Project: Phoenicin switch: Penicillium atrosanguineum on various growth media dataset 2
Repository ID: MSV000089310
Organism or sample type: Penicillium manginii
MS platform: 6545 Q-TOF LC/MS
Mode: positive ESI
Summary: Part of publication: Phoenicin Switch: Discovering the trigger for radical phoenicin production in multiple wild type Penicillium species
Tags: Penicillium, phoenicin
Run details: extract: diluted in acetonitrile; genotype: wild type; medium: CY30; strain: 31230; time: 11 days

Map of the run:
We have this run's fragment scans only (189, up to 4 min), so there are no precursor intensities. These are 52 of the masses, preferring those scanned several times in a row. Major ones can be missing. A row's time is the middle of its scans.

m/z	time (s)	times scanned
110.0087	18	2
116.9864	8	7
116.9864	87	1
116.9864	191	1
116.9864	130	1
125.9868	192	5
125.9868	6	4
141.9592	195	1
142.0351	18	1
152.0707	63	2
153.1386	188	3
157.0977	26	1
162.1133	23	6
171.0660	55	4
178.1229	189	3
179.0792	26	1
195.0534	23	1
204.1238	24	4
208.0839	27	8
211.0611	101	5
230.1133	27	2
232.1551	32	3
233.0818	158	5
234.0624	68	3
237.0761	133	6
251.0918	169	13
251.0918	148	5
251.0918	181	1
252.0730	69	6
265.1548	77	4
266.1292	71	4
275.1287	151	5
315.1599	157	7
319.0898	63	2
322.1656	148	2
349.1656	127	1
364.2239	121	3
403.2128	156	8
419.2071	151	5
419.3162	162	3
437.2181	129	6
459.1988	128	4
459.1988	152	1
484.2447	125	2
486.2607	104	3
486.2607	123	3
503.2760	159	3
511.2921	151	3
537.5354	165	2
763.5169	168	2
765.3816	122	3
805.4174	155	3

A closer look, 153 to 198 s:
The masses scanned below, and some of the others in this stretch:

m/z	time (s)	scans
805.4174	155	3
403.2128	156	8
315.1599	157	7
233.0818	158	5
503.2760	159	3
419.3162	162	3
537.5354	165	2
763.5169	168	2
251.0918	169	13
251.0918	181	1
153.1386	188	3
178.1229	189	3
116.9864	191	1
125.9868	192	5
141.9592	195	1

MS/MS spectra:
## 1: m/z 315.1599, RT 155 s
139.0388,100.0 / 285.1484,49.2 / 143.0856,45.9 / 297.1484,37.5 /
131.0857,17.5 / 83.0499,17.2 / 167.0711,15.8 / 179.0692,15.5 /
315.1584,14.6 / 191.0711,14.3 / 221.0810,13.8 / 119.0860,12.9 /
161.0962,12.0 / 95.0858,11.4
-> The ion is C19H23O4+. Possibly formed in the source.
Peak formulas, by exact mass: 83.0499: C5H7O+; 95.0858: C7H11+; 119.0860: C9H11+; 131.0857: C10H11+; 139.0388: C7H7O3+; 143.0856: C11H11+; 161.0962: C11H13O+; 167.0711: C9H11O3+; 179.0692: C10H11O3+; 191.0711: C11H11O3+; 221.0810: C12H13O4+; 285.1484: C18H21O3+; 297.1484: C19H21O3+; 315.1584: C19H23O4+ precursor

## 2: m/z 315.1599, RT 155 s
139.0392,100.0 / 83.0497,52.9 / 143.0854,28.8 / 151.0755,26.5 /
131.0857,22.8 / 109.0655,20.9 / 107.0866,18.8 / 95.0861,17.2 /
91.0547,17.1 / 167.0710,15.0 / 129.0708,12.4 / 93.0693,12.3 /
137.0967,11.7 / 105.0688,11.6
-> The ion is C19H23O4+. Possibly formed in the source.
Peak formulas, by exact mass: 83.0497: C5H7O+; 91.0547: C7H7+; 93.0693: C7H9+; 95.0861: C7H11+; 105.0688: C8H9+; 107.0866: C8H11+; 109.0655: C7H9O+; 129.0708: C10H9+; 131.0857: C10H11+; 137.0967: C9H13O+; 139.0392: C7H7O3+; 143.0854: C11H11+; 151.0755: C9H11O2+; 167.0710: C9H11O3+

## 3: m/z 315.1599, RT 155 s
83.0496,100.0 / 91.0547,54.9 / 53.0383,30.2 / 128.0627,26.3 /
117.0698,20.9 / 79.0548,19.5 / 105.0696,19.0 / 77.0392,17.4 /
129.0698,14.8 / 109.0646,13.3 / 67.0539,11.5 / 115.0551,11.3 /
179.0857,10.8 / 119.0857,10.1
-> Tentative composition C19H23O4+. Possibly formed in the source.
Peak formulas, by exact mass: 53.0383: C4H5+; 67.0539: C5H7+; 77.0392: C6H5+; 79.0548: C6H7+; 83.0496: C5H7O+; 91.0547: C7H7+; 105.0696: C8H9+; 109.0646: C7H9O+; 115.0551: C9H7+; 117.0698: C9H9+; 119.0857: C9H11+; 129.0698: C10H9+; 179.0857: C14H11+

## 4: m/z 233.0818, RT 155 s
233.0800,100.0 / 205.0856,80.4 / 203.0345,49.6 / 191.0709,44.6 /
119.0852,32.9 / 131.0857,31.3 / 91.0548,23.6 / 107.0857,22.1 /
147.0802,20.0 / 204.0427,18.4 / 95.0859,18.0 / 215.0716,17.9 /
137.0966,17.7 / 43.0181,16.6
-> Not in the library, but it fragments like Citrinin (CC1=C2C(=COC(C)C2C)C(O)=C(C(=O)O)C1=O) offset by -18.0106 = -H2O. That gives C13H13O4+. Most simply water lost: an anhydro form, or an in-source dehydration ion of the same compound, position undetermined. The link is tentative.
Peak formulas, by exact mass: 91.0548: C7H7+; 119.0852: C9H11+; 131.0857: C10H11+; 147.0802: C10H11O+; 191.0709: C11H11O3+; 203.0345: C11H7O4+; 205.0856: C12H13O3+; 215.0716: C13H11O3+; 233.0800: C13H13O4+ precursor

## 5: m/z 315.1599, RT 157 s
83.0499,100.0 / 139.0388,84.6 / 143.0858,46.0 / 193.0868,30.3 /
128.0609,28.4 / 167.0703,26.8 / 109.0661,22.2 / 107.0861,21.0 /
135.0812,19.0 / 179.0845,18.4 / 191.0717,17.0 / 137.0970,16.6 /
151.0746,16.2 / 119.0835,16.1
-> The ion is C19H23O4+. Possibly formed in the source.
Peak formulas, by exact mass: 83.0499: C5H7O+; 107.0861: C8H11+; 109.0661: C7H9O+; 119.0835: C9H11+; 135.0812: C9H11O+; 137.0970: C9H13O+; 139.0388: C7H7O3+; 143.0858: C11H11+; 151.0746: C9H11O2+; 167.0703: C9H11O3+; 179.0845: C14H11+; 191.0717: C11H11O3+; 193.0868: C11H13O3+

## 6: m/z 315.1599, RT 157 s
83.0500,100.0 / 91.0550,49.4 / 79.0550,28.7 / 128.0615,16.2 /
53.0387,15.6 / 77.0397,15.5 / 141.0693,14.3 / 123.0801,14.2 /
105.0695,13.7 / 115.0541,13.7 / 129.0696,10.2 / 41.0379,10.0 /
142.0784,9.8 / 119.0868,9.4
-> Tentative composition C19H23O4+. Possibly formed in the source.
Peak formulas, by exact mass: 41.0379: C3H5+; 53.0387: C4H5+; 77.0397: C6H5+; 79.0550: C6H7+; 83.0500: C5H7O+; 91.0550: C7H7+; 105.0695: C8H9+; 115.0541: C9H7+; 119.0868: C9H11+; 123.0801: C8H11O+; 129.0696: C10H9+; 141.0693: C11H9+

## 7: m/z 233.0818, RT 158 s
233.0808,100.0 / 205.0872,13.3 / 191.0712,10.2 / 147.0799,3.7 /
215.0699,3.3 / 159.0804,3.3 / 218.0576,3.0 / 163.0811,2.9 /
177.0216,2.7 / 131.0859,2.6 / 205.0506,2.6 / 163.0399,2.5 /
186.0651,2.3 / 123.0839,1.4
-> Tentative composition C13H13O4+.
Peak formulas, by exact mass: 131.0859: C10H11+; 147.0799: C10H11O+; 159.0804: C11H11O+; 163.0399: C9H7O3+; 191.0712: C11H11O3+; 205.0506: C11H9O4+; 205.0872: C12H13O3+; 215.0699: C13H11O3+; 233.0808: C13H13O4+ precursor
Ranked candidates for C13H12O4 [M+H]+: 6-acetyl-7-hydroxy-4,8-dimethyl-2H-chromen-2-one, CC(=O)c1cc2c(C)cc(=O)oc2c(C)c1O (8%); Teasperin, CC1CC(=O)C2=C1Oc1cc(O)cc(O)c1C2 (4%); 3,4,5-trihydroxy-2,7-dimethylnaphthalene-1-carbaldehyde, Cc1cc(O)c2c(O)c(O)c(C)c(C=O)c2c1 (3%); none of these (85%)

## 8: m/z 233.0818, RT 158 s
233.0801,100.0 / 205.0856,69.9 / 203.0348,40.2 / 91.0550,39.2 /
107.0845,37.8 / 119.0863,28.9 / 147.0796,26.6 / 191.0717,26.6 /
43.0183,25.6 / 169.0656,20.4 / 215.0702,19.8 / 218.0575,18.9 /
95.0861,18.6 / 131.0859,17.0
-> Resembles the [M+H]+ spectrum of Citrinin (CC1=C2C(=COC(C)C2C)C(O)=C(C(=O)O)C1=O, m/z 251.0914); the precursor differs by -H2O. That gives C13H13O4+. Treat the relationship as a lead only.
Peak formulas, by exact mass: 91.0550: C7H7+; 119.0863: C9H11+; 131.0859: C10H11+; 147.0796: C10H11O+; 169.0656: C12H9O+; 191.0717: C11H11O3+; 203.0348: C11H7O4+; 205.0856: C12H13O3+; 215.0702: C13H11O3+; 233.0801: C13H13O4+ precursor

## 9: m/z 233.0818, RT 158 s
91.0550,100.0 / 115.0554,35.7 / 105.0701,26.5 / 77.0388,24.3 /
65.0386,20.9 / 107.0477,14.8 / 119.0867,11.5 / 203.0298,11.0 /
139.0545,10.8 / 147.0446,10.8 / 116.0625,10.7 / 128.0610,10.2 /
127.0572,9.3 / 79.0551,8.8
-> Ion C13H13O4+, likely [M+H]+ of C13H12O4; structure open.
Peak formulas, by exact mass: 65.0386: C5H5+; 77.0388: C6H5+; 79.0551: C6H7+; 91.0550: C7H7+; 105.0701: C8H9+; 107.0477: C7H7O+; 115.0554: C9H7+; 119.0867: C9H11+; 139.0545: C11H7+; 147.0446: C9H7O2+

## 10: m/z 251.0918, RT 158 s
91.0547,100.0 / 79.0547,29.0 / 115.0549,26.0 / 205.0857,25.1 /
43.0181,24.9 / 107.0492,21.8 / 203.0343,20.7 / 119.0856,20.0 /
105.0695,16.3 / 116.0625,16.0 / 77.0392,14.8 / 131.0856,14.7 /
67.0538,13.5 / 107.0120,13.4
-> Citrinin, CC1=C2C(=COC(C)C2C)C(O)=C(C(=O)O)C1=O; C13H14O5, [M+H]+. No standard was run. Likely class: Benzopyrans.
Peak formulas, by exact mass: 43.0181: C2H3O+; 67.0538: C5H7+; 77.0392: C6H5+; 79.0547: C6H7+; 91.0547: C7H7+; 105.0695: C8H9+; 107.0492: C7H7O+; 115.0549: C9H7+; 119.0856: C9H11+; 131.0856: C10H11+; 203.0343: C11H7O4+; 205.0857: C12H13O3+
Ranked candidates for C13H14O5 [M+H]+: Citrinin, CC1=C2C(=COC(C)C2C)C(O)=C(C(=O)O)C1=O (99%); none of these (1%)

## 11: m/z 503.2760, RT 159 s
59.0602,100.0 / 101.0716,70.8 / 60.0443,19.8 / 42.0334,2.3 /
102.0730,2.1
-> Fragments with one fitting formula: 101.0716 C4H9N2O+, 60.0443 C2H6NO+, 59.0602 C2H7N2+.

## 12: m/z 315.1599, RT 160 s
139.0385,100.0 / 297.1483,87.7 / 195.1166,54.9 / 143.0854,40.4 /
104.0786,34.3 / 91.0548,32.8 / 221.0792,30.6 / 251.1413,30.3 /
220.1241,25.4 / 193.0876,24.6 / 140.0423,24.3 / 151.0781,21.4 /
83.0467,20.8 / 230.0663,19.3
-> Tentative composition C19H23O4+. Possibly formed in the source.
Peak formulas, by exact mass: 91.0548: C7H7+; 139.0385: C7H7O3+; 143.0854: C11H11+; 193.0876: C11H13O3+; 195.1166: C15H15+; 221.0792: C12H13O4+; 251.1413: C18H19O+; 297.1483: C19H21O3+

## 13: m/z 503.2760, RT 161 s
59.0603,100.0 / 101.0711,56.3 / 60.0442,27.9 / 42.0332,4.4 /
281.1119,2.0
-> Fragments with one fitting formula: 101.0711 C4H9N2O+, 60.0442 C2H6NO+, 59.0603 C2H7N2+.

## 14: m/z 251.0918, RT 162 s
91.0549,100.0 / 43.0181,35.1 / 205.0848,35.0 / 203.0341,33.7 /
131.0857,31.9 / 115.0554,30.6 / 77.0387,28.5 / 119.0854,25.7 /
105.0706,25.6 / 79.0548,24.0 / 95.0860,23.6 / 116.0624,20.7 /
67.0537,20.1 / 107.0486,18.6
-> C13H14O5, [M+H]+: Citrinin or an isomer (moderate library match). CC1=C2C(=COC(C)C2C)C(O)=C(C(=O)O)C1=O Ambiguous: CC1=c2c(C)c(O)c(C(=O)O)c(O)c2=COC1C fits too.
Peak formulas, by exact mass: 67.0537: C5H7+; 77.0387: C6H5+; 79.0548: C6H7+; 91.0549: C7H7+; 95.0860: C7H11+; 105.0706: C8H9+; 107.0486: C7H7O+; 115.0554: C9H7+; 119.0854: C9H11+; 131.0857: C10H11+; 203.0341: C11H7O4+; 205.0848: C12H13O3+

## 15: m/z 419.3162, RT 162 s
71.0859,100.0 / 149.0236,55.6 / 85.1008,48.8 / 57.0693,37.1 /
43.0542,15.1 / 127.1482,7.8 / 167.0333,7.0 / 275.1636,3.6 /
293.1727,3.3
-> Likely Diisononyl phthalate, CC(C)CCCCCCOC(=O)c1ccccc1C(=O)OCCCCCCC(C)C or a close isomer (C26H42O4, [M+H]+). Likely class: Benzene and substituted derivatives. A better scan would help confirm this.
Peak formulas, by exact mass: 43.0542: C3H7+; 57.0693: C4H9+; 71.0859: C5H11+; 85.1008: C6H13+; 127.1482: C9H19+; 149.0236: C8H5O3+; 167.0333: C8H7O4+

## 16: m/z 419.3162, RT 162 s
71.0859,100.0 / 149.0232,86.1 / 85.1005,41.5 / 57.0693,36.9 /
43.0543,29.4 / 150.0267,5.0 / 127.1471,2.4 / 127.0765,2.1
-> Likely Diisononyl phthalate, CC(C)CCCCCCOC(=O)c1ccccc1C(=O)OCCCCCCC(C)C or a close isomer (C26H42O4, [M+H]+). Likely class: Benzene and substituted derivatives. A better scan would help confirm this.
Peak formulas, by exact mass: 43.0543: C3H7+; 57.0693: C4H9+; 71.0859: C5H11+; 85.1005: C6H13+; 149.0232: C8H5O3+

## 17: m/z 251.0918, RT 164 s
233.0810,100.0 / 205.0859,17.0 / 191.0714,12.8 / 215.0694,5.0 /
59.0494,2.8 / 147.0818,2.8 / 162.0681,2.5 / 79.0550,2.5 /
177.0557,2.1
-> Citrinin, CC1=C2C(=COC(C)C2C)C(=O)C(C(=O)O)=C1O; C13H14O5, [M+H]+. No standard was run. Likely class: Benzopyrans.
Peak formulas, by exact mass: 191.0714: C11H11O3+; 205.0859: C12H13O3+; 215.0694: C13H11O3+; 233.0810: C13H13O4+
Ranked candidates for C13H14O5 [M+H]+: Citrinin, CC1=C2C(=COC(C)C2C)C(=O)C(C(=O)O)=C1O (96%); none of these (4%)

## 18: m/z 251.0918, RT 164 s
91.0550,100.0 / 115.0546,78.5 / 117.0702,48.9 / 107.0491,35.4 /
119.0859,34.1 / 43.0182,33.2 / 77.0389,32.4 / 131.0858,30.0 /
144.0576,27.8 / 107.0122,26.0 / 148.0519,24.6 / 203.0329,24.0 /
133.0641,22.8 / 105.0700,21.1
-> Citrinin, CC1=C2C(=COC(C)C2C)C(O)=C(C(=O)O)C1=O; C13H14O5, [M+H]+. No standard was run. Likely class: Benzopyrans.
Peak formulas, by exact mass: 43.0182: C2H3O+; 77.0389: C6H5+; 91.0550: C7H7+; 105.0700: C8H9+; 107.0491: C7H7O+; 115.0546: C9H7+; 117.0702: C9H9+; 119.0859: C9H11+; 131.0858: C10H11+; 133.0641: C9H9O+; 203.0329: C11H7O4+
Ranked candidates for C13H14O5 [M+H]+: Citrinin, CC1=C2C(=COC(C)C2C)C(O)=C(C(=O)O)C1=O (95%); none of these (5%)

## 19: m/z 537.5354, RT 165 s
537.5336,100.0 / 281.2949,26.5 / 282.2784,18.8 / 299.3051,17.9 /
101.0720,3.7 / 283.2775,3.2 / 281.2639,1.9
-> Tentatively N-[2-(hexadecanoylamino)ethyl]hexadecanamide, CCCCCCCCCCCCCCCC(=O)NCCNC(=O)CCCCCCCCCCCCCCC or a related isomer (C34H68N2O2, [M+H]+). Likely class: Fatty Acyls.
Peak formulas, by exact mass: 101.0720: C4H9N2O+; 281.2949: C18H37N2+; 282.2784: C18H36NO+; 299.3051: C18H39N2O+; 537.5336: C34H69N2O2+ precursor

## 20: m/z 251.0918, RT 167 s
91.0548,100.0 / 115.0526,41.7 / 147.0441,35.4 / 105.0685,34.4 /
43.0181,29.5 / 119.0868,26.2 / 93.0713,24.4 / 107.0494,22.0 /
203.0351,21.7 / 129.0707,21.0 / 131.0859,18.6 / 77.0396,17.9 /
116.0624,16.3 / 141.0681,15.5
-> Citrinin, CC1=C2C(=COC(C)C2C)C(O)=C(C(=O)O)C1=O; C13H14O5, [M+H]+. No standard was run. Likely class: Benzopyrans.
Peak formulas, by exact mass: 43.0181: C2H3O+; 77.0396: C6H5+; 91.0548: C7H7+; 93.0713: C7H9+; 105.0685: C8H9+; 107.0494: C7H7O+; 115.0526: C9H7+; 119.0868: C9H11+; 129.0707: C10H9+; 131.0859: C10H11+; 141.0681: C11H9+; 147.0441: C9H7O2+; 203.0351: C11H7O4+
Ranked candidates for C13H14O5 [M+H]+: Citrinin, CC1=C2C(=COC(C)C2C)C(O)=C(C(=O)O)C1=O (94%); none of these (6%)

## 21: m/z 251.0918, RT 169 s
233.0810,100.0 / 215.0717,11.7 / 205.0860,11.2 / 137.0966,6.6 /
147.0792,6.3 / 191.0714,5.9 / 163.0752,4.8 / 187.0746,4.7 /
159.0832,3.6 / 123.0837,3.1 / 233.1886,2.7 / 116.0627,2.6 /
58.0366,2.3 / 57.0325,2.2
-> Citrinin, CC1=C2C(=COC(C)C2C)C(=O)C(C(=O)O)=C1O; C13H14O5, [M+H]+. No standard was run. Likely class: Benzopyrans.
Peak formulas, by exact mass: 137.0966: C9H13O+; 147.0792: C10H11O+; 163.0752: C10H11O2+; 187.0746: C12H11O2+; 191.0714: C11H11O3+; 205.0860: C12H13O3+; 215.0717: C13H11O3+; 233.0810: C13H13O4+
Ranked candidates for C13H14O5 [M+H]+: Citrinin, CC1=C2C(=COC(C)C2C)C(=O)C(C(=O)O)=C1O (97%); none of these (3%)

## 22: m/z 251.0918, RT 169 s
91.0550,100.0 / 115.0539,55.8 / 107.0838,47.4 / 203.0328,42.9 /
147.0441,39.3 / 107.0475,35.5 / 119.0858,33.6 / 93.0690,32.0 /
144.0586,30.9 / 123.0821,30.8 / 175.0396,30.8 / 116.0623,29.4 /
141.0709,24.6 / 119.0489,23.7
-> Citrinin, CC1=C2C(=COC(C)C2C)C(O)=C(C(=O)O)C1=O; C13H14O5, [M+H]+. No standard was run. Likely class: Benzopyrans.
Peak formulas, by exact mass: 91.0550: C7H7+; 93.0690: C7H9+; 107.0475: C7H7O+; 107.0838: C8H11+; 115.0539: C9H7+; 119.0489: C8H7O+; 119.0858: C9H11+; 141.0709: C11H9+; 147.0441: C9H7O2+; 175.0396: C10H7O3+; 203.0328: C11H7O4+
Ranked candidates for C13H14O5 [M+H]+: Citrinin, CC1=C2C(=COC(C)C2C)C(O)=C(C(=O)O)C1=O (93%); none of these (7%)

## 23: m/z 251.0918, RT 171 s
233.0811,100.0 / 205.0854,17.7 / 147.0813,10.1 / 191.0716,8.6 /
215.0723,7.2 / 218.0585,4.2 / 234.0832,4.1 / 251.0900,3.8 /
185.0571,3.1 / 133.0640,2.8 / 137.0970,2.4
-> Citrinin, CC1=C2C(=COC(C)C2C)C(=O)C(C(=O)O)=C1O; C13H14O5, [M+H]+. No standard was run. Likely class: Benzopyrans.
Peak formulas, by exact mass: 147.0813: C10H11O+; 191.0716: C11H11O3+; 205.0854: C12H13O3+; 233.0811: C13H13O4+; 251.0900: C13H15O5+ precursor
Ranked candidates for C13H14O5 [M+H]+: Citrinin, CC1=C2C(=COC(C)C2C)C(=O)C(C(=O)O)=C1O (98%); none of these (2%)

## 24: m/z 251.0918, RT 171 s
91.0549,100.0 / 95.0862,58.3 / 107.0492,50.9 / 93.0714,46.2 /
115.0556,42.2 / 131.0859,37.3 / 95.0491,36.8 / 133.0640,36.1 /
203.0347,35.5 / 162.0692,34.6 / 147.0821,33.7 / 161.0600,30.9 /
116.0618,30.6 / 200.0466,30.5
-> [M+H]+ of C13H14O5. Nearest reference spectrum Citrinin, CC1=c2c(C)c(O)c(C(=O)O)c(O)c2=COC1C; the fit is partial, so an isomer is as likely. Alternative with the same formula: CC1=C2C(=COC(C)C2C)C(O)=C(C(=O)O)C1=O.
Peak formulas, by exact mass: 91.0549: C7H7+; 93.0714: C7H9+; 95.0491: C6H7O+; 95.0862: C7H11+; 107.0492: C7H7O+; 115.0556: C9H7+; 131.0859: C10H11+; 133.0640: C9H9O+; 161.0600: C10H9O2+; 203.0347: C11H7O4+

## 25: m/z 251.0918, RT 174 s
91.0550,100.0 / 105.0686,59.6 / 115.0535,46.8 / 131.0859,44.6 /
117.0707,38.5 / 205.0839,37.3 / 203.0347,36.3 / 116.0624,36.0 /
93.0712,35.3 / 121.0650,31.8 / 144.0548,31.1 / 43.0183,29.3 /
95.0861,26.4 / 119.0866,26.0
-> Citrinin, CC1=C2C(=COC(C)C2C)C(O)=C(C(=O)O)C1=O; C13H14O5, [M+H]+. No standard was run. Likely class: Benzopyrans.
Peak formulas, by exact mass: 43.0183: C2H3O+; 91.0550: C7H7+; 93.0712: C7H9+; 95.0861: C7H11+; 105.0686: C8H9+; 115.0535: C9H7+; 117.0707: C9H9+; 119.0866: C9H11+; 121.0650: C8H9O+; 131.0859: C10H11+; 203.0347: C11H7O4+; 205.0839: C12H13O3+
Ranked candidates for C13H14O5 [M+H]+: Citrinin, CC1=C2C(=COC(C)C2C)C(O)=C(C(=O)O)C1=O (94%); none of these (6%)

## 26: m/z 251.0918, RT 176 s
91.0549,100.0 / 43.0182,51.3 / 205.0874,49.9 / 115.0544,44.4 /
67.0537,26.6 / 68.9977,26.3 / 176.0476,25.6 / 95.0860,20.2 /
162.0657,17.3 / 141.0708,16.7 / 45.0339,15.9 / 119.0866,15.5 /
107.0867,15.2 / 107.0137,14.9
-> Citrinin, CC1=C2C(=COC(C)C2C)C(O)=C(C(=O)O)C1=O; C13H14O5, [M+H]+. No standard was run.
Peak formulas, by exact mass: 43.0182: C2H3O+; 45.0339: C2H5O+; 67.0537: C5H7+; 68.9977: C3HO2+; 91.0549: C7H7+; 95.0860: C7H11+; 107.0867: C8H11+; 115.0544: C9H7+; 119.0866: C9H11+; 141.0708: C11H9+; 205.0874: C12H13O3+
Ranked candidates for C13H14O5 [M+H]+: Citrinin, CC1=C2C(=COC(C)C2C)C(O)=C(C(=O)O)C1=O (93%); none of these (7%)

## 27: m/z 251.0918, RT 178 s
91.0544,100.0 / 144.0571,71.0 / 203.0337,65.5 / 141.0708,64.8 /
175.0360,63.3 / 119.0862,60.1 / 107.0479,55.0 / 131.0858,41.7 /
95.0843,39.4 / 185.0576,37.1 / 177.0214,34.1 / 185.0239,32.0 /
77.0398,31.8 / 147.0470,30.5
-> Level 3: C13H14O5 | [M+H]+ | Citrinin or isomer | CC1=C2C(=COC(C)C2C)C(O)=C(C(=O)O)C1=O.
Peak formulas, by exact mass: 77.0398: C6H5+; 91.0544: C7H7+; 95.0843: C7H11+; 107.0479: C7H7O+; 119.0862: C9H11+; 131.0858: C10H11+; 141.0708: C11H9+; 185.0576: C12H9O2+; 203.0337: C11H7O4+

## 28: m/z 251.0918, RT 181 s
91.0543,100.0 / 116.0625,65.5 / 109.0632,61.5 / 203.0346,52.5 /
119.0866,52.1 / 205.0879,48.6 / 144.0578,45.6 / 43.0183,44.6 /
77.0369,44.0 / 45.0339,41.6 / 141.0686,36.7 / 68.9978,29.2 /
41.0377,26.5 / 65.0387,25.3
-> Likely Citrinin, CC1=c2c(C)c(O)c(C(=O)O)c(O)c2=COC1C (C13H14O5, [M+H]+).
Peak formulas, by exact mass: 41.0377: C3H5+; 43.0183: C2H3O+; 45.0339: C2H5O+; 65.0387: C5H5+; 68.9978: C3HO2+; 77.0369: C6H5+ phenyl; 91.0543: C7H7+; 109.0632: C7H9O+; 119.0866: C9H11+; 141.0686: C11H9+; 203.0346: C11H7O4+
Ranked candidates for C13H14O5 [M+H]+: Citrinin, CC1=c2c(C)c(O)c(C(=O)O)c(O)c2=COC1C (79%); Salfredin 4, CC1(C)C=Cc2c(cc(CO)c(C(=O)O)c2O)O1 (3%); none of these (18%)

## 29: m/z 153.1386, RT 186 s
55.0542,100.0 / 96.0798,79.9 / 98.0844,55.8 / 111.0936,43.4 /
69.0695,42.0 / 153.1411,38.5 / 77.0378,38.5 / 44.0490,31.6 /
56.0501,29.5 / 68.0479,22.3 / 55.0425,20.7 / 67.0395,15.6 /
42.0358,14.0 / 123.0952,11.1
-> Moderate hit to 1,8-Diazabicyclo[5.4.0]undec-7-ene, C1CCC2=NCCCN2CC1; C9H16N2 as [M+H]+. The formula is firmer than the structure.
Peak formulas, by exact mass: 44.0490: C2H6N+; 55.0542: C4H7+; 56.0501: C3H6N+; 68.0479: C4H6N+; 69.0695: C5H9+; 96.0798: C6H10N+

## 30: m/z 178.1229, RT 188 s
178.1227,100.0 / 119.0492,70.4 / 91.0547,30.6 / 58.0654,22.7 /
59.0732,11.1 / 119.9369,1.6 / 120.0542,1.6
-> The ion is C11H16NO+. Likely class: Benzene and substituted derivatives.
Peak formulas, by exact mass: 58.0654: C3H8N+; 91.0547: C7H7+; 119.0492: C8H7O+; 178.1227: C11H16NO+ precursor
Ranked candidates for C11H16NO [M]+: (3-formylphenyl)methyl-trimethylazanium, C[N+](C)(C)Cc1cccc(C=O)c1 (34%); (2-formylphenyl)methyl-trimethylazanium, C[N+](C)(C)Cc1ccccc1C=O (27%); trimethyl(phenacyl)azanium, C[N+](C)(C)CC(=O)c1ccccc1 (16%); (4-formylphenyl)methyl-trimethylazanium, C[N+](C)(C)Cc1ccc(C=O)cc1 (4%); none of these (19%)

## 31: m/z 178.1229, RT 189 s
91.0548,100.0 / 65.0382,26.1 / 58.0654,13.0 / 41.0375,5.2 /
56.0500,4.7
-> The ion is C11H16NO+. Likely class: Benzene and substituted derivatives.
Peak formulas, by exact mass: 41.0375: C3H5+; 56.0500: C3H6N+; 58.0654: C3H8N+; 65.0382: C5H5+; 91.0548: C7H7+

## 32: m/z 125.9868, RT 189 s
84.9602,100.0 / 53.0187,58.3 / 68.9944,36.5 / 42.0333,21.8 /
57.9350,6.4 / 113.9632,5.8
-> Reads as inorganic or metal-containing ion. A better scan would help confirm this.

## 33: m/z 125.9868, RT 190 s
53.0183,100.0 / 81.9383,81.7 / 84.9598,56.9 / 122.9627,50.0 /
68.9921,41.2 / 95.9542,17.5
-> Reads as inorganic or metal-containing ion. A better scan would help confirm this.

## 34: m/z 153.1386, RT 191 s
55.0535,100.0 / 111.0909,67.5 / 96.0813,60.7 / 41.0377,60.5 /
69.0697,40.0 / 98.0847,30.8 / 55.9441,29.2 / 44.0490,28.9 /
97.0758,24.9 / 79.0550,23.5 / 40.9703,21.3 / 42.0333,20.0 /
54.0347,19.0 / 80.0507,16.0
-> [M+H]+ of C9H16N2. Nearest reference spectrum 1,8-Diazabicyclo[5.4.0]undec-7-ene, C1CCC2=NCCCN2CC1; the fit is partial, so an isomer is as likely. Belongs to Organoheterocyclic compounds > Azepanes.
Peak formulas, by exact mass: 41.0377: C3H5+; 42.0333: C2H4N+; 44.0490: C2H6N+; 54.0347: C3H4N+; 55.0535: C4H7+; 69.0697: C5H9+; 79.0550: C6H7+; 80.0507: C5H6N+; 96.0813: C6H10N+; 97.0758: C5H9N2+; 111.0909: C6H11N2+

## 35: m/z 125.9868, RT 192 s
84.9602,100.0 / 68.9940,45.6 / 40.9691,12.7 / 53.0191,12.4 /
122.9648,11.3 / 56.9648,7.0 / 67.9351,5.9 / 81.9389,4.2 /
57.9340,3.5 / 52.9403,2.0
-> Reads as inorganic or metal-containing ion. A better scan would help confirm this.

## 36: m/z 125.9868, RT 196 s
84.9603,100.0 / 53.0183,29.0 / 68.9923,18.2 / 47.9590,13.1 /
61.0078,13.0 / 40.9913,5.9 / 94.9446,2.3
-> Reads as inorganic or metal-containing ion. A better scan would help confirm this.

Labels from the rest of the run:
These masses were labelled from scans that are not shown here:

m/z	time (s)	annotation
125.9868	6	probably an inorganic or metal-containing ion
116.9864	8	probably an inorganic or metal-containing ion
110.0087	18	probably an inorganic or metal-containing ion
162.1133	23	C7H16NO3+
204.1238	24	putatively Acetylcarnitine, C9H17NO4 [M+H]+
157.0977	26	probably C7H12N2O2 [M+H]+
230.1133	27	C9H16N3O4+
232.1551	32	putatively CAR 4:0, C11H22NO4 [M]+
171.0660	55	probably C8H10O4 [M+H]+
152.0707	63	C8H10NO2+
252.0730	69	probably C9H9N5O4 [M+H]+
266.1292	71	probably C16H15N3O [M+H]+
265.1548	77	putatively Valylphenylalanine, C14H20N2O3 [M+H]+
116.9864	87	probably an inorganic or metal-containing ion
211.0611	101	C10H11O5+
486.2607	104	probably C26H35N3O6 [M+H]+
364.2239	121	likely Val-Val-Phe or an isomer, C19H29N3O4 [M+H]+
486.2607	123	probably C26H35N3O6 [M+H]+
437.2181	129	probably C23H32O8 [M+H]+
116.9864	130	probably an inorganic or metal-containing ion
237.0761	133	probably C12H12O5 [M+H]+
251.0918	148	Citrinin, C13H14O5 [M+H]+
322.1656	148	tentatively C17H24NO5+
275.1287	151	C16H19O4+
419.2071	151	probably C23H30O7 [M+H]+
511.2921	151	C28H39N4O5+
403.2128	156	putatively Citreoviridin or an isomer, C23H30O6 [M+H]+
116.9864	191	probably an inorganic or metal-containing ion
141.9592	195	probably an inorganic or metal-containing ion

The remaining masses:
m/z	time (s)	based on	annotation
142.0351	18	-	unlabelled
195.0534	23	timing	probably [M+K]+ of the molecule that gives 157.0977 (C7H12N2O2)
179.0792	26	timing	probably [M+Na]+ of the molecule that gives 157.0977 (C7H12N2O2)
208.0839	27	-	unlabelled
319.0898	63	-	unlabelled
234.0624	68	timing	probably [M+H-H2O]+ of the molecule that gives 252.0730 (C9H9N5O4)
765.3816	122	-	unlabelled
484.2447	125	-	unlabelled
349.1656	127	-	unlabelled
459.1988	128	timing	probably [M+Na]+ of the molecule that gives 437.2181 (C23H32O8)
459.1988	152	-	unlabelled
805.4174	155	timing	probably [2M+H]+ of the molecule that gives 403.2128 (putatively Citreoviridin or an isomer)
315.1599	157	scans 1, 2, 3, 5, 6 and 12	C19H23O4+
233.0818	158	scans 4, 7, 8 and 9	probably C13H12O4 [M+H]+
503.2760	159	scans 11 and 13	unlabelled
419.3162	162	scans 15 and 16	likely Diisononyl phthalate or an isomer, C26H42O4 [M+H]+, usually a lab contaminant
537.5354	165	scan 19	tentatively N-[2-(hexadecanoylamino)ethyl]hexadecanamide or an isomer, C34H68N2O2 [M+H]+, usually a lab contaminant
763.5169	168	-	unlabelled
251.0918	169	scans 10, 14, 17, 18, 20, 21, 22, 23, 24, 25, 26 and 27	Citrinin, C13H14O5 [M+H]+
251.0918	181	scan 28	likely Citrinin, C13H14O5 [M+H]+
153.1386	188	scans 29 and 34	tentatively 1,8-Diazabicyclo[5.4.0]undec-7-ene or an isomer, C9H16N2 [M+H]+, usually a lab contaminant
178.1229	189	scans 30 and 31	C11H16NO+
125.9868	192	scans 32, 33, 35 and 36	probably an inorganic or metal-containing ion

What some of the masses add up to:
- At 26 s, 3 masses probably come from one molecule, C7H12N2O2: 157.0977 [M+H]+, 179.0792 [M+Na]+ and 195.0534 [M+K]+.
- At 69 s, 2 masses probably come from one molecule, C9H9N5O4: 252.0730 [M+H]+ and 234.0624 [M+H-H2O]+.
- At 129 s, 2 masses probably come from one molecule, C23H32O8: 437.2181 [M+H]+ and 459.1988 [M+Na]+.
- At 156 s, 2 masses probably come from one molecule, putatively Citreoviridin or an isomer (C23H30O6): 403.2128 [M+H]+ and 805.4174 [2M+H]+.